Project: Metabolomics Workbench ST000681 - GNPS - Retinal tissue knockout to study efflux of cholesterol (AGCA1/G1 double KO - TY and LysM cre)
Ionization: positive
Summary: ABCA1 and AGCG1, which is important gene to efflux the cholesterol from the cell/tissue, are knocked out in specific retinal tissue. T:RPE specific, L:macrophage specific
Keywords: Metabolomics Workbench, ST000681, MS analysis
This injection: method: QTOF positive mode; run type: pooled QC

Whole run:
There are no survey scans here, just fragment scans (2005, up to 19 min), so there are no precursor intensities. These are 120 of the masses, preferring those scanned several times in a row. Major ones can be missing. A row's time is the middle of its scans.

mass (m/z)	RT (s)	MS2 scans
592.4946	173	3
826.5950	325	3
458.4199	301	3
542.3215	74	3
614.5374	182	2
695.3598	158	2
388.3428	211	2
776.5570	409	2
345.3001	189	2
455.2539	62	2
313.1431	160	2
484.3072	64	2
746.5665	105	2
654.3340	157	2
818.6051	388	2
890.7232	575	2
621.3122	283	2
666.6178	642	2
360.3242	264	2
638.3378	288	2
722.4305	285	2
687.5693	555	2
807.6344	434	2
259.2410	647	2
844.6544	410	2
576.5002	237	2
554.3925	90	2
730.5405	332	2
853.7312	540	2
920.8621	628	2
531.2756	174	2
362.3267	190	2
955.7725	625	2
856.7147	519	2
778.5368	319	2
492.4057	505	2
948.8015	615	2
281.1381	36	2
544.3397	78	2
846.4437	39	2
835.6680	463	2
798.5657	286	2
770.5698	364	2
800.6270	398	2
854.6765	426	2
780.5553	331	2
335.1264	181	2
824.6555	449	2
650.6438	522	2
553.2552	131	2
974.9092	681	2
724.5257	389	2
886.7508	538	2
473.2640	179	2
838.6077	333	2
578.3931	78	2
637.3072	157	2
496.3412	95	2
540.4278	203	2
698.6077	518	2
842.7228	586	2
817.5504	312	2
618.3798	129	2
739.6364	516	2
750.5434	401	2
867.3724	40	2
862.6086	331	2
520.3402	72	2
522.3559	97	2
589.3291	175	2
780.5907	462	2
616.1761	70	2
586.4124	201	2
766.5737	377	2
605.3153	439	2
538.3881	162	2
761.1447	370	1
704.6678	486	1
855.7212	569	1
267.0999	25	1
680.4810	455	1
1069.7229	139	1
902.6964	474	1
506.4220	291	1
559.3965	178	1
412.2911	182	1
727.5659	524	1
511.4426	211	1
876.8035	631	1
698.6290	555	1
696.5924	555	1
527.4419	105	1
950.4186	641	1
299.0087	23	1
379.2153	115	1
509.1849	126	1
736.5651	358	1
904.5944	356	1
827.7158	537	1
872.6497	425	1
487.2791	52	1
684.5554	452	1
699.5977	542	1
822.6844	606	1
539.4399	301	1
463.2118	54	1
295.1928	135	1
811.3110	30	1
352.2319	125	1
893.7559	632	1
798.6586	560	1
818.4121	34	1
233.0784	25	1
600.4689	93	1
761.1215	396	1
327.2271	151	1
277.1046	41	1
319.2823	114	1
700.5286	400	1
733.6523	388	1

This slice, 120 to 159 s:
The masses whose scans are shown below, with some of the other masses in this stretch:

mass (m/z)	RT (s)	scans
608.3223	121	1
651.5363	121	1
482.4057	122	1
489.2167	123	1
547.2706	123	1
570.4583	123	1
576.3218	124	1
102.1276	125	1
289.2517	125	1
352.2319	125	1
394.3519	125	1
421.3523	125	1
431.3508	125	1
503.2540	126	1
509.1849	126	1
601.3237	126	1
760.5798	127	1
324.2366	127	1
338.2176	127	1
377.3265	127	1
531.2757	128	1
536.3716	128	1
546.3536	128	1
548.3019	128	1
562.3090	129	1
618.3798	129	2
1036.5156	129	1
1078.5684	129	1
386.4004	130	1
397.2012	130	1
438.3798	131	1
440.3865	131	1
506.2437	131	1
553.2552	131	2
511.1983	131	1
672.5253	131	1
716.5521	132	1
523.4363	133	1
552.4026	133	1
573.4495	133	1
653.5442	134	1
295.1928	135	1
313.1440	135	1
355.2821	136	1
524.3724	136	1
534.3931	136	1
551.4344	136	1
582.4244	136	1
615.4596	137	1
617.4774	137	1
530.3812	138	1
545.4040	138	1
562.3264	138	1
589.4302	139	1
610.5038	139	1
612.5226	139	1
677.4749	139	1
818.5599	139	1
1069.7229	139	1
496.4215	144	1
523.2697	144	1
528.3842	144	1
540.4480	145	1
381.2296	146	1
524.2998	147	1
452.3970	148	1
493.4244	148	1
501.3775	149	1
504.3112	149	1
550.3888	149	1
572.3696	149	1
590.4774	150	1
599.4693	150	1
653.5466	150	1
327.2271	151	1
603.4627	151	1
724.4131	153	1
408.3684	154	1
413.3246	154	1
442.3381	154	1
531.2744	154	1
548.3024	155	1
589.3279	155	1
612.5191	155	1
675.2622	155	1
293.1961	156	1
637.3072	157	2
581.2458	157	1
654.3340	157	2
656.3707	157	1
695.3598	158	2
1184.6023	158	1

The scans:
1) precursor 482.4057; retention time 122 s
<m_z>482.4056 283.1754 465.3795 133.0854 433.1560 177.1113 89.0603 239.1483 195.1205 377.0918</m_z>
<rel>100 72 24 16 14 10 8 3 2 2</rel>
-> C25H56NO7+; most likely C25H52O7 as [M+NH4]+. No structure assigned. Class: Organooxygen compounds.
Peak formulas, by exact mass:
- 482.4056: C25H56NO7+ (precursor)
- 465.3795: C25H53O7+ (loss of NH3)
- 283.1754: C12H27O7+
Candidates for C25H52O7 [M+NH4]+, with the chance of each:
- CCCCCCCCCCCCCOCCOCCOCCOCCOCCOCCO 0.22
- CCCCCCCCCCCC(C)OCCOCCOCCOCCOCCOCCO (in silico) 0.10
- not listed 0.68

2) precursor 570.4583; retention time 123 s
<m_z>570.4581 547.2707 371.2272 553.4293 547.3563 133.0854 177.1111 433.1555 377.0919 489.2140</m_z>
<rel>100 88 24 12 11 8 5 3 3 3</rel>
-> Ion formula C29H64NO9+; adduct and structure open. This scan alone may not settle the call.

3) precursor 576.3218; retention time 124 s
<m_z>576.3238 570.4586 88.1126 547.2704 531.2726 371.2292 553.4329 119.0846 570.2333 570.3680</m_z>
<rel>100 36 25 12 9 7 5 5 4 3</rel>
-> Low-mass fragments fit 119.0846 C9H11+, 88.1126 C5H14N+. Formula: undetermined. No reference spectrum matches.

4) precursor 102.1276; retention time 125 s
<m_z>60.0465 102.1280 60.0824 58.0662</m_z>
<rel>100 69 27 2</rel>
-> Best ion formula, uncertain: C6H16N+. Some main peaks are unassigned, so the spectrum may be mixed.

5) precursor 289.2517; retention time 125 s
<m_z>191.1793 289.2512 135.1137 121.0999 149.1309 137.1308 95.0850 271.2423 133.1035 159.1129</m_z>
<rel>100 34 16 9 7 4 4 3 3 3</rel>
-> Formula candidates: C20H33O+ 0.77. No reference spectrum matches.

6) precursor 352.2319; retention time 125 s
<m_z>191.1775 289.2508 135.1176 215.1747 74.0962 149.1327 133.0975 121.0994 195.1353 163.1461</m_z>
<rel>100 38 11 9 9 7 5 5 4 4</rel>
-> Low-mass fragments fit 149.1327 C11H17+, 135.1176 C10H15+, 74.0962 C4H12N+. Formula: undetermined. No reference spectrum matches.

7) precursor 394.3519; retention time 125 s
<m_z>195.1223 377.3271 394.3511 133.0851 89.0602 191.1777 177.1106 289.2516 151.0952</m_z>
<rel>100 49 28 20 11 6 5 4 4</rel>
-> C21H48NO5+; most likely C21H44O5 as [M+NH4]+. No structure assigned. Class: Organooxygen compounds.
Peak formulas, by exact mass:
- 394.3511: C21H48NO5+ (precursor)
- 377.3271: C21H45O5+ (loss of NH3)
- 195.1223: C8H19O5+
Candidates for C21H44O5 [M+NH4]+, with the chance of each:
- 2-[2-[2-(2-tridecoxyethoxy)ethoxy]ethoxy]ethanol, CCCCCCCCCCCCCOCCOCCOCCOCCO 0.26
- 2-[2-[2-[2-(11-methyldodecoxy)ethoxy]ethoxy]ethoxy]ethanol, CC(C)CCCCCCCCCCOCCOCCOCCOCCO 0.03
- not listed 0.71

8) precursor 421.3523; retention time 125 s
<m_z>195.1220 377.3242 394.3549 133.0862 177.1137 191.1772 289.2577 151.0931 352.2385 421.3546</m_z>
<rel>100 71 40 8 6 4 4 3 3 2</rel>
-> C23H49O6+; most likely C23H48O6 as [M+H]+. No structure assigned. Class: Organooxygen compounds.
Peak formulas, by exact mass:
- 421.3546: C23H49O6+ (precursor)
- 377.3242: C21H45O5+ (loss of C2H4O)
- 195.1220: C8H19O5+
Candidates for C23H48O6 [M+H]+, with the chance of each:
- 2-[2-[2-[2-(2-tridecoxyethoxy)ethoxy]ethoxy]ethoxy]ethanol, CCCCCCCCCCCCCOCCOCCOCCOCCOCCO 0.50
- CC(C)CCCCCCCCCCOCCOCCOCCOCCOCCO 0.06
- not listed 0.44

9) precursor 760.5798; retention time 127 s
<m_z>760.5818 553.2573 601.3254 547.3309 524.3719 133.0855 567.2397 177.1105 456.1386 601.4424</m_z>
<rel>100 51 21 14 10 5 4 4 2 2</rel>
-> Best ion formula, uncertain: C38H82NO13+. This spectrum alone may not be enough to confirm it.

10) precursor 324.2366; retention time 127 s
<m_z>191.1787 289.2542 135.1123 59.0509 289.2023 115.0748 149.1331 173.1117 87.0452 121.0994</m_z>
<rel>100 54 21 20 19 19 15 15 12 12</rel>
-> Low-mass fragments fit 149.1331 C11H17+, 135.1123 C5H15N2O2+. Formula: undetermined. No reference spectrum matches.

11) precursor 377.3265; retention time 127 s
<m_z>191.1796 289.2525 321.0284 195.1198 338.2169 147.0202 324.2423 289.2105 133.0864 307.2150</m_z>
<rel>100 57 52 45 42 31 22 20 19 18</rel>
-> Elutes with scan 7, and together they fit one molecule, C21H44O5, as [M+NH4]+ there and [M+H]+ here. So this ion is probably C21H45O5+.

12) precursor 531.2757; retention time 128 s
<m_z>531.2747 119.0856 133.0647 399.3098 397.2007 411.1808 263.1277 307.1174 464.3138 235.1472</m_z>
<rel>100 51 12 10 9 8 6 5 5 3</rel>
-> Best ion formula, uncertain: C33H39O6+. This ion alone may not settle the call.
Peak formulas, by exact mass:
- 531.2747: C33H39O6+ (precursor)
- 411.1808: C24H27O6+
- 397.2007: C24H29O5+
- 307.1174: C16H19O6+
- 263.1277: C15H19O4+
- 235.1472: C18H19+
- 133.0647: C9H9O+
- 119.0856: C9H11+

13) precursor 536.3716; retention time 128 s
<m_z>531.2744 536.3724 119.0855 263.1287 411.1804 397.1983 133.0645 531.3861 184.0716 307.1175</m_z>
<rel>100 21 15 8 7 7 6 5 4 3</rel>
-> Ion formula C27H55NO7P+; adduct and structure open. Some main peaks are unassigned, so the spectrum may be mixed.

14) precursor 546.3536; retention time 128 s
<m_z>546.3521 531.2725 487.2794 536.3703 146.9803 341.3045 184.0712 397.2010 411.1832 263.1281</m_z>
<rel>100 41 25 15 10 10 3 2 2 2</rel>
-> Ion formula C26H54NNaO7P+; adduct and structure open.

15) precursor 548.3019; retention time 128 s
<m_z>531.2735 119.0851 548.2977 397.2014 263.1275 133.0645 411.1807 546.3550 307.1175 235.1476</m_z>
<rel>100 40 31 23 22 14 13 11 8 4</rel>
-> C33H42NO6+; most likely C33H38O6 as [M+NH4]+. No structure assigned.
Peak formulas, by exact mass:
- 548.2977: C33H42NO6+ (precursor)
- 531.2735: C33H39O6+ (loss of NH3)
- 411.1807: C24H27O6+
- 397.2014: C24H29O5+
- 307.1175: C16H19O6+
- 263.1275: C15H19O4+
- 235.1476: C18H19+
- 133.0645: C9H9O+
- 119.0851: C9H11+

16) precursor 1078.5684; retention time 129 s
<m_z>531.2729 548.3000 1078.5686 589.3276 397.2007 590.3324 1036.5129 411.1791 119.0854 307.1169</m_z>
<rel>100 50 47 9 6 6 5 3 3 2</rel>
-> Appears at about the same time as scan 15, and the two masses fit one molecule, C33H38O6, as [M+NH4]+ there and [2M+NH4]+ here. So this ion is probably C66H80NO12+.

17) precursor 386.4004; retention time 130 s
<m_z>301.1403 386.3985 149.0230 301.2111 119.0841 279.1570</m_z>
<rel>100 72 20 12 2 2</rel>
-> Best ion formula, uncertain: C24H52NO2+. This scan alone may not settle the call. Some main peaks are unassigned, so the spectrum may be mixed.

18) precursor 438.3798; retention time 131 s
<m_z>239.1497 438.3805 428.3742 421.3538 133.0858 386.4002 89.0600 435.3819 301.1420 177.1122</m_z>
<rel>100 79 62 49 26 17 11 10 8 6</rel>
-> C23H52NO6+; most likely C23H48O6 as [M+NH4]+. No structure assigned. Class: Organooxygen compounds.
Peak formulas, by exact mass:
- 438.3805: C23H52NO6+ (precursor)
- 421.3538: C23H49O6+ (loss of NH3)
- 239.1497: C10H23O6+
Candidates for C23H48O6 [M+NH4]+, with the chance of each:
- 2-[2-[2-[2-(2-tridecoxyethoxy)ethoxy]ethoxy]ethoxy]ethanol, CCCCCCCCCCCCCOCCOCCOCCOCCOCCO 0.20
- CCCCCCCCCCCC(C)OCCOCCOCCOCCOCCO (in silico) 0.08
- CC(C)CC(C)CCCC(C)CCOCCOCCOCCOCCOCCO 0.03
- not listed 0.69

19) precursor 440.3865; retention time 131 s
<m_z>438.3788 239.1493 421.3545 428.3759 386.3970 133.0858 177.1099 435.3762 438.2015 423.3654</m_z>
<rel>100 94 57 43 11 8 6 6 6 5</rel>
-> C23H52NO6+; most likely C23H48O6 as [M+NH4]+. No structure assigned. What was isolated is the M+2 isotope of that ion.

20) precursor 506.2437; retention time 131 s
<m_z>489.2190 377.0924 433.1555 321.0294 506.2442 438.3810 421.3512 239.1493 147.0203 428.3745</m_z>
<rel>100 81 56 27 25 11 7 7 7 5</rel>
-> C23H42NO7P2+; most likely C23H38O7P2 as [M+NH4]+. No structure assigned.
Peak formulas, by exact mass:
- 506.2442: C23H42NO7P2+ (precursor)
- 489.2190: C23H39O7P2+ (loss of NH3)
- 433.1555: C19H31O7P2+ (loss of C4H11N)
- 377.0924: C15H23O7P2+
- 321.0294: C11H15O7P2+
- 147.0203: C5H8O3P+
Candidates for C23H38O7P2 [M+NH4]+, with the chance of each:
- CC(C)(C)c1cc(C(C)(C)C)c(OP2OCC3(CO2)COP(=O)(O)OC3)c(C(C)(C)C)c1 (in silico) 0.18
- not listed 0.82

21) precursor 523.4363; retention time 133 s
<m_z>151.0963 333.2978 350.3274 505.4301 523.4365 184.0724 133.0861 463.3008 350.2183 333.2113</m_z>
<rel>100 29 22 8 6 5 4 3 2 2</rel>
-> Formula candidates: C32H59O5+ 0.53. If right, neutral C32H58O5, [M+H]+. Under C32H59O5+: assigned ions: 333.2978 C19H41O4+, 151.0963 C6H15O4+. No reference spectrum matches.

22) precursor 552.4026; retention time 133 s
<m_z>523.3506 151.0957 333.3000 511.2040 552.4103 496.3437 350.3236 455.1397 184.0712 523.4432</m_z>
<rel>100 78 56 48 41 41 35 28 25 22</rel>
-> Best ion formula, uncertain: C28H59NO7P+.

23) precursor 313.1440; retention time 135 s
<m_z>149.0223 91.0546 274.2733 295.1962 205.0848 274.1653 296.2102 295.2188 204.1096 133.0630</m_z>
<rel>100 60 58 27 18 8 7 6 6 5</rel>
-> [M+H]+ of C19H20O4; probably Benzyl butyl phthalate, CCCCOC(=O)c1ccccc1C(=O)OCc1ccccc1 or a near isomer. Class: Benzene and substituted derivatives.
Peak formulas, by exact mass:
- 205.0848: C12H13O3+
- 149.0223: C8H5O3+
- 91.0546: C7H7+

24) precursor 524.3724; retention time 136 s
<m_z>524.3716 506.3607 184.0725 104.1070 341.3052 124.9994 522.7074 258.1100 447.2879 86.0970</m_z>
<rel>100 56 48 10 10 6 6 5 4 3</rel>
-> [M+H]+ of LPC 18:0, C26H54NO7P (rule-based lipid annotation).
Peak formulas, by exact mass:
- 524.3716: C26H55NO7P+ (precursor)
- 506.3607: C26H53NO6P+ (loss of H2O)
- 447.2879: C23H44O6P+
- 341.3052: C21H41O3+
- 258.1100: C8H21NO6P+
- 184.0725: C5H15NO4P+
- 124.9994: C2H6O4P+
- 104.1070: C5H14NO+
- 86.0970: C5H12N+

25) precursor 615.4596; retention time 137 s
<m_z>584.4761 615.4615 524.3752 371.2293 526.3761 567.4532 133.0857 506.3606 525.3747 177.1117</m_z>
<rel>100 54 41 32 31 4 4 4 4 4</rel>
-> Best ion formula, uncertain: C36H64NaO6+. This ion alone may not settle the call. Some main peaks are unassigned, so the spectrum may be mixed.

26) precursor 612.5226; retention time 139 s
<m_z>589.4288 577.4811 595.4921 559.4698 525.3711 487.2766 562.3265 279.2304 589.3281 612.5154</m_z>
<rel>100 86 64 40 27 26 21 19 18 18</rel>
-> Best ion formula, uncertain: C36H70NO6+. This scan alone may not settle the call.

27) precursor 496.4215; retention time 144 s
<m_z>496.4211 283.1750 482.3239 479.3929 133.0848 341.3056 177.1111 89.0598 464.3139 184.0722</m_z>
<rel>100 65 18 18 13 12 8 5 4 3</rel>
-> C26H58NO7+; most likely C26H54O7 as [M+NH4]+. No structure assigned. Class: Organooxygen compounds.
Peak formulas, by exact mass:
- 496.4211: C26H58NO7+ (precursor)
- 479.3929: C26H55O7+ (loss of NH3)
- 283.1750: C12H27O7+

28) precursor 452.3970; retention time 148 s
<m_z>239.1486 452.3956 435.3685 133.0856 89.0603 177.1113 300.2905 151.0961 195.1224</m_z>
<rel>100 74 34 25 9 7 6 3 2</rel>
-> C24H54NO6+; most likely C24H50O6 as [M+NH4]+. No structure assigned. Class: Organooxygen compounds.
Peak formulas, by exact mass:
- 452.3956: C24H54NO6+ (precursor)
- 435.3685: C24H51O6+ (loss of NH3)
- 239.1486: C10H23O6+
Candidates for C24H50O6 [M+NH4]+, with the chance of each:
- CCCCCCCCCCCCCCOCCOCCOCCOCCOCCO 0.43
- CCCCCCCCCCCCC(C)OCCOCCOCCOCCOCCO (in silico) 0.05
- not listed 0.52

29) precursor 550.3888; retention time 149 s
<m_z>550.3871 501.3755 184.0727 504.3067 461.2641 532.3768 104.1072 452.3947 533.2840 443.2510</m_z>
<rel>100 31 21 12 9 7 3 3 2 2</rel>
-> [M+H]+ of LPC 20:1, C28H56NO7P (rule-based lipid annotation). Double-bond position and branching are not determined.
Peak formulas, by exact mass:
- 550.3871: C28H57NO7P+ (precursor)
- 532.3768: C28H55NO6P+ (loss of H2O)
- 184.0727: C5H15NO4P+
- 104.1072: C5H14NO+

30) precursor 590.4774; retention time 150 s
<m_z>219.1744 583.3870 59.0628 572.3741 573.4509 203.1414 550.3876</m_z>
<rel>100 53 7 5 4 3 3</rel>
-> Best ion formula, uncertain: C36H64NO5+.
Peak formulas, by exact mass:
- 573.4509: C36H61O5+ (loss of NH3)
- 219.1744: C15H23O+
Candidates for C36H60O5 [M+NH4]+, with the chance of each:
- CCCOC(=O)CC1(C)C(C(C)(C)C(=O)OCCC)CCC2(C)C1CCC1C3C4OCC3(CCC4(C)C)CCC12C 0.10
- not listed 0.90

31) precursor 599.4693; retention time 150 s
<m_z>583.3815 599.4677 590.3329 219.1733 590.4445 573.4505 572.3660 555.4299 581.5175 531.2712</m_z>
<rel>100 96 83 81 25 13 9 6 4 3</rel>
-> Best ion formula, uncertain: C38H63O5+. Some main peaks are unassigned, so the spectrum may be mixed.

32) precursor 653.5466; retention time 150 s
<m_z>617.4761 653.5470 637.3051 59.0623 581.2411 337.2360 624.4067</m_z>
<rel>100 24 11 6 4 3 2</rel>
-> Best ion formula, uncertain: C38H73N2O6+. This ion alone may not settle the call. Some main peaks are unassigned, so the spectrum may be mixed.

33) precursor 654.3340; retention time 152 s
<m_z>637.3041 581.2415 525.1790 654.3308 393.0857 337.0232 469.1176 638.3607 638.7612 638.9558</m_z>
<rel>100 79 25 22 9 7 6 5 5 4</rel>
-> Tentatively CC(C)(C)c1ccc(OP2(=O)OCC3(CO2)COP(=O)(Oc2ccc(C(C)(C)C)cc2C(C)(C)C)OC3)c(C(C)(C)C)c1 (C33H50O8P2, [M+NH4]+).
Peak formulas, by exact mass:
- 654.3308: C33H54NO8P2+ (precursor)
- 637.3041: C33H51O8P2+ (loss of NH3)
- 581.2415: C29H43O8P2+ (loss of C4H11N)
- 525.1790: C25H35O8P2+
- 469.1176: C21H27O8P2+
- 393.0857: C15H23O8P2+
- 337.0232: C11H15O8P2+
Candidates for C33H50O8P2 [M+NH4]+, with the chance of each:
- CC(C)(C)c1ccc(OP2(=O)OCC3(CO2)COP(=O)(Oc2ccc(C(C)(C)C)cc2C(C)(C)C)OC3)c(C(C)(C)C)c1 0.63
- not listed 0.37

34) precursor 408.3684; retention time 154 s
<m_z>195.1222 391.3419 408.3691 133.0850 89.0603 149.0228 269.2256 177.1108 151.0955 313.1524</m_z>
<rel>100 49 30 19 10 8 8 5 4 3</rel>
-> [M+NH4]+ of C22H46O5; a weak lead is 2-[2-[2-(2-tetradecoxyethoxy)ethoxy]ethoxy]ethanol, CCCCCCCCCCCCCCOCCOCCOCCOCCO or something close to it. Class: Organooxygen compounds.
Peak formulas, by exact mass:
- 408.3691: C22H50NO5+ (precursor)
- 391.3419: C22H47O5+ (loss of NH3)
- 195.1222: C8H19O5+

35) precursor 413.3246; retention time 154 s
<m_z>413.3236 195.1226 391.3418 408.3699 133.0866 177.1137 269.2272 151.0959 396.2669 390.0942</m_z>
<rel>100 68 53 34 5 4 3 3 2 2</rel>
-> Appears at about the same time as scan 34, and together they fit one molecule, C22H46O5, as [M+NH4]+ there and [M+Na]+ here. So this ion is probably C22H46NaO5+.

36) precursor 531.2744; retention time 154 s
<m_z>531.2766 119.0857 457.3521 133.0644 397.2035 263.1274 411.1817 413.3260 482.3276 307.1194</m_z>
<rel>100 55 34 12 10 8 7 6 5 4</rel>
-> Best ion formula, uncertain: C33H39O6+. This ion alone may not settle the call.
Peak formulas, by exact mass:
- 531.2766: C33H39O6+ (precursor)
- 411.1817: C24H27O6+
- 263.1274: C15H19O4+
- 133.0644: C9H9O+
- 119.0857: C9H11+

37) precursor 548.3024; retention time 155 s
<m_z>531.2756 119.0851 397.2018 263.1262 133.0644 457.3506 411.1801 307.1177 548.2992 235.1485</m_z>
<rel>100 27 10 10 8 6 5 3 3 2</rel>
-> C33H42NO6+; most likely C33H38O6 as [M+NH4]+. No structure assigned.
Peak formulas, by exact mass:
- 548.2992: C33H42NO6+ (precursor)
- 531.2756: C33H39O6+ (loss of NH3)
- 411.1801: C24H27O6+
- 397.2018: C24H29O5+
- 263.1262: C15H19O4+
- 133.0644: C9H9O+
- 119.0851: C9H11+

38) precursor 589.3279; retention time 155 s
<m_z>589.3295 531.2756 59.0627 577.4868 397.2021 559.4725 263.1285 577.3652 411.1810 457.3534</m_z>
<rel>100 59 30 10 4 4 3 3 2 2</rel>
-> Best ion formula, uncertain: C35H45N2O6+. This ion alone may not settle the call.
Peak formulas, by exact mass:
- 589.3295: C35H45N2O6+ (precursor)
- 531.2756: C33H39O6+ (loss of C2H6N2)
- 397.2021: C24H29O5+
- 263.1285: C15H19O4+

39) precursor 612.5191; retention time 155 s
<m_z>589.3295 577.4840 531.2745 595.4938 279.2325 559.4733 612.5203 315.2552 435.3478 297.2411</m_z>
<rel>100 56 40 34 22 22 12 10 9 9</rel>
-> C36H70NO6+; most likely C36H66O6 as [M+NH4]+. No structure assigned.

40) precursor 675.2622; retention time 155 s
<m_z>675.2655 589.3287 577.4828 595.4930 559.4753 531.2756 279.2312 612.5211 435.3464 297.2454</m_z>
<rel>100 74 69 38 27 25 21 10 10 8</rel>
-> Elutes with scan 33, and together they fit one molecule, C33H50O8P2, as [M+NH4]+ there and [M+K]+ here. The ion is then C33H50KO8P2+.

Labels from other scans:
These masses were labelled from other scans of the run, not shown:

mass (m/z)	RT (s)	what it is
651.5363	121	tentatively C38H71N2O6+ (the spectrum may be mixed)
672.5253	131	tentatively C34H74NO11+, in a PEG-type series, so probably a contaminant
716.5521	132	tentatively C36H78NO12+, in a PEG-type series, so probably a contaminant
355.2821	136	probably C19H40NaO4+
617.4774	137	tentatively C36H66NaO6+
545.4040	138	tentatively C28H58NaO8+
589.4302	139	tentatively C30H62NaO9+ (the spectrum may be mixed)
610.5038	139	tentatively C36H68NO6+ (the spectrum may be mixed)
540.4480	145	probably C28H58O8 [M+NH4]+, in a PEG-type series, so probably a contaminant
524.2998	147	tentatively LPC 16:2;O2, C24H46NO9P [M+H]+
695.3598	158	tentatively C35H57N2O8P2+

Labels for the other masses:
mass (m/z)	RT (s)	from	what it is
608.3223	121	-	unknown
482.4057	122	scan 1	probably C25H52O7 [M+NH4]+, in a PEG-type series, so probably a contaminant
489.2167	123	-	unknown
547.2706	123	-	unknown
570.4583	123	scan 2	probably C29H64NO9+, in a PEG-type series, so probably a contaminant
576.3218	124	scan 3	unknown
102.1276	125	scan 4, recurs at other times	tentatively C6H16N+ (the spectrum may be mixed) (perhaps background, or a peak's tail)
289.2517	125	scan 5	unknown
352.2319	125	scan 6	unknown
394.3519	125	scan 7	probably C21H44O5 [M+NH4]+, in a PEG-type series, so probably a contaminant
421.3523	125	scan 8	probably C23H48O6 [M+H]+
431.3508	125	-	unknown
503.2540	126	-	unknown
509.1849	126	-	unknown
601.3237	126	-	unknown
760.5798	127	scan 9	tentatively C38H82NO13+, in a PEG-type series, so probably a contaminant
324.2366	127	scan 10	unknown
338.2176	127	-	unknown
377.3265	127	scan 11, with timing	probably [M+H]+ of the molecule that gives 394.3519 (C21H44O5), in a PEG-type series, so probably a contaminant
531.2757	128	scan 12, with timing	probably [M+H]+ of the molecule that gives 548.3019 (C33H38O6)
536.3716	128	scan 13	probably C27H55NO7P+ (the spectrum may be mixed)
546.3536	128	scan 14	probably C26H54NNaO7P+
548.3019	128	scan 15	probably C33H38O6 [M+NH4]+
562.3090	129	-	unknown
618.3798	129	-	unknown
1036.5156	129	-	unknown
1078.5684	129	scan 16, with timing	probably [2M+NH4]+ of the molecule that gives 548.3019 (C33H38O6)
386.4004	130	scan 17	tentatively C24H52NO2+ (the spectrum may be mixed)
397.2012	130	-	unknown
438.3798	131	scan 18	probably C23H48O6 [M+NH4]+, in a PEG-type series, so probably a contaminant
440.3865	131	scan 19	perhaps an isotope peak of C23H52NO6+
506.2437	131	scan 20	probably C23H38O7P2 [M+NH4]+
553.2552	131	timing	probably [M+Na]+ of the molecule that gives 548.3019 (C33H38O6)
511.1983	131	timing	probably [M+Na]+ of the molecule that gives 506.2437 (C23H38O7P2)
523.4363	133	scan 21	unknown
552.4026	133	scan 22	tentatively C28H59NO7P+
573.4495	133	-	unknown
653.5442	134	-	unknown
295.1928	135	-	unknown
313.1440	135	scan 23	likely Benzyl butyl phthalate or an isomer, C19H20O4 [M+H]+, usually a lab contaminant
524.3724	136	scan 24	LPC 18:0, C26H54NO7P [M+H]+
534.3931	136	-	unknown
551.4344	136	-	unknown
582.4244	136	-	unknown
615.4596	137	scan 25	tentatively C36H64NaO6+ (the spectrum may be mixed)
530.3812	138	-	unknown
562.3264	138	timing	probably [M+K]+ of the molecule that gives 524.3724 (LPC 18:0)
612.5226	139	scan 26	tentatively C36H70NO6+
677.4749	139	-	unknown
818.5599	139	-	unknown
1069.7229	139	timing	probably [2M+Na]+ of the molecule that gives 524.3724 (LPC 18:0)
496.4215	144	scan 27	probably C26H54O7 [M+NH4]+, in a PEG-type series, so probably a contaminant
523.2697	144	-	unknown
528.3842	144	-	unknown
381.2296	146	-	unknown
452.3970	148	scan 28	probably C24H50O6 [M+NH4]+, in a PEG-type series, so probably a contaminant
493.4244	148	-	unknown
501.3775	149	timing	probably [M+Na]+ of the molecule that gives 496.4215 (C26H54O7), in a PEG-type series, so probably a contaminant
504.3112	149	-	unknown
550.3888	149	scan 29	LPC 20:1, C28H56NO7P [M+H]+
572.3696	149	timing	probably [M+Na]+ of the molecule that gives 550.3888 (LPC 20:1)
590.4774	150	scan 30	tentatively C36H64NO5+
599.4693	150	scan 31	tentatively C38H63O5+ (the spectrum may be mixed)
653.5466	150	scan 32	tentatively C38H73N2O6+ (the spectrum may be mixed)
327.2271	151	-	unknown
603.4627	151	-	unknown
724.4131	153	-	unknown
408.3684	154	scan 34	tentatively 2-[2-[2-(2-tetradecoxyethoxy)ethoxy]ethoxy]ethanol or an isomer, C22H46O5 [M+NH4]+, usually a lab contaminant
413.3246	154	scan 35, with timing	probably [M+Na]+ of the molecule that gives 408.3684 (C22H46O5), usually a lab contaminant
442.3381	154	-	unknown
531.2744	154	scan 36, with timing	probably [M+H]+ of the molecule that gives 548.3024 (C33H38O6)
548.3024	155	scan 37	probably C33H38O6 [M+NH4]+
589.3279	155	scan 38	tentatively C35H45N2O6+
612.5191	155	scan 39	probably C36H66O6 [M+NH4]+
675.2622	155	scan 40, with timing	probably [M+K]+ of the molecule that gives 654.3340 (C33H50O8P2), usually a lab contaminant
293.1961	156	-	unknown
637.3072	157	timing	probably [M+H]+ of the molecule that gives 654.3340 (C33H50O8P2), usually a lab contaminant
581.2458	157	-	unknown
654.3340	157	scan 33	tentatively CC(C)(C)c1ccc(OP2(=O)OCC3(CO2)COP(=O)(Oc2ccc(C(C)(C)C)cc2C(C)(C)C)OC3)c(C(C)(C)C)c1, C33H50O8P2 [M+NH4]+, usually a lab contaminant
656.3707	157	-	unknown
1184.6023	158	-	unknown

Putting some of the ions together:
- At 125 s, 2 masses probably come from one molecule, C21H44O5, in a PEG-type series, so probably a contaminant: 394.3519 [M+NH4]+ and 377.3265 [M+H]+.
- At 128 s, 4 masses probably come from one molecule, C33H38O6: 548.3019 [M+NH4]+, 531.2757 [M+H]+, 553.2552 [M+Na]+ and 1078.5684 [2M+NH4]+.
- At 131 s, 2 masses probably come from one molecule, C23H38O7P2: 506.2437 [M+NH4]+ and 511.1983 [M+Na]+.
- At 136 s, 3 masses probably come from one molecule, LPC 18:0 (C26H54NO7P): 524.3724 [M+H]+, 562.3264 [M+K]+ and 1069.7229 [2M+Na]+.
- At 144 s, 2 masses probably come from one molecule, C26H54O7, in a PEG-type series, so probably a contaminant: 496.4215 [M+NH4]+ and 501.3775 [M+Na]+.
- At 149 s, 2 masses probably come from one molecule, LPC 20:1 (C28H56NO7P): 550.3888 [M+H]+ and 572.3696 [M+Na]+.
- At 154 s, 2 masses probably come from one molecule, tentatively 2-[2-[2-(2-tetradecoxyethoxy)ethoxy]ethoxy]ethanol or an isomer (C22H46O5), usually a lab contaminant: 408.3684 [M+NH4]+ and 413.3246 [M+Na]+.
- At 155 s, 2 masses probably come from one molecule, C33H38O6: 548.3024 [M+NH4]+ and 531.2744 [M+H]+.
- At 157 s, 3 masses probably come from one molecule, tentatively CC(C)(C)c1ccc(OP2(=O)OCC3(CO2)COP(=O)(Oc2ccc(C(C)(C)C)cc2C(C)(C)C)OC3)c(C(C)(C)C)c1 (C33H50O8P2), usually a lab contaminant: 654.3340 [M+NH4]+, 637.3072 [M+H]+ and 675.2622 [M+K]+.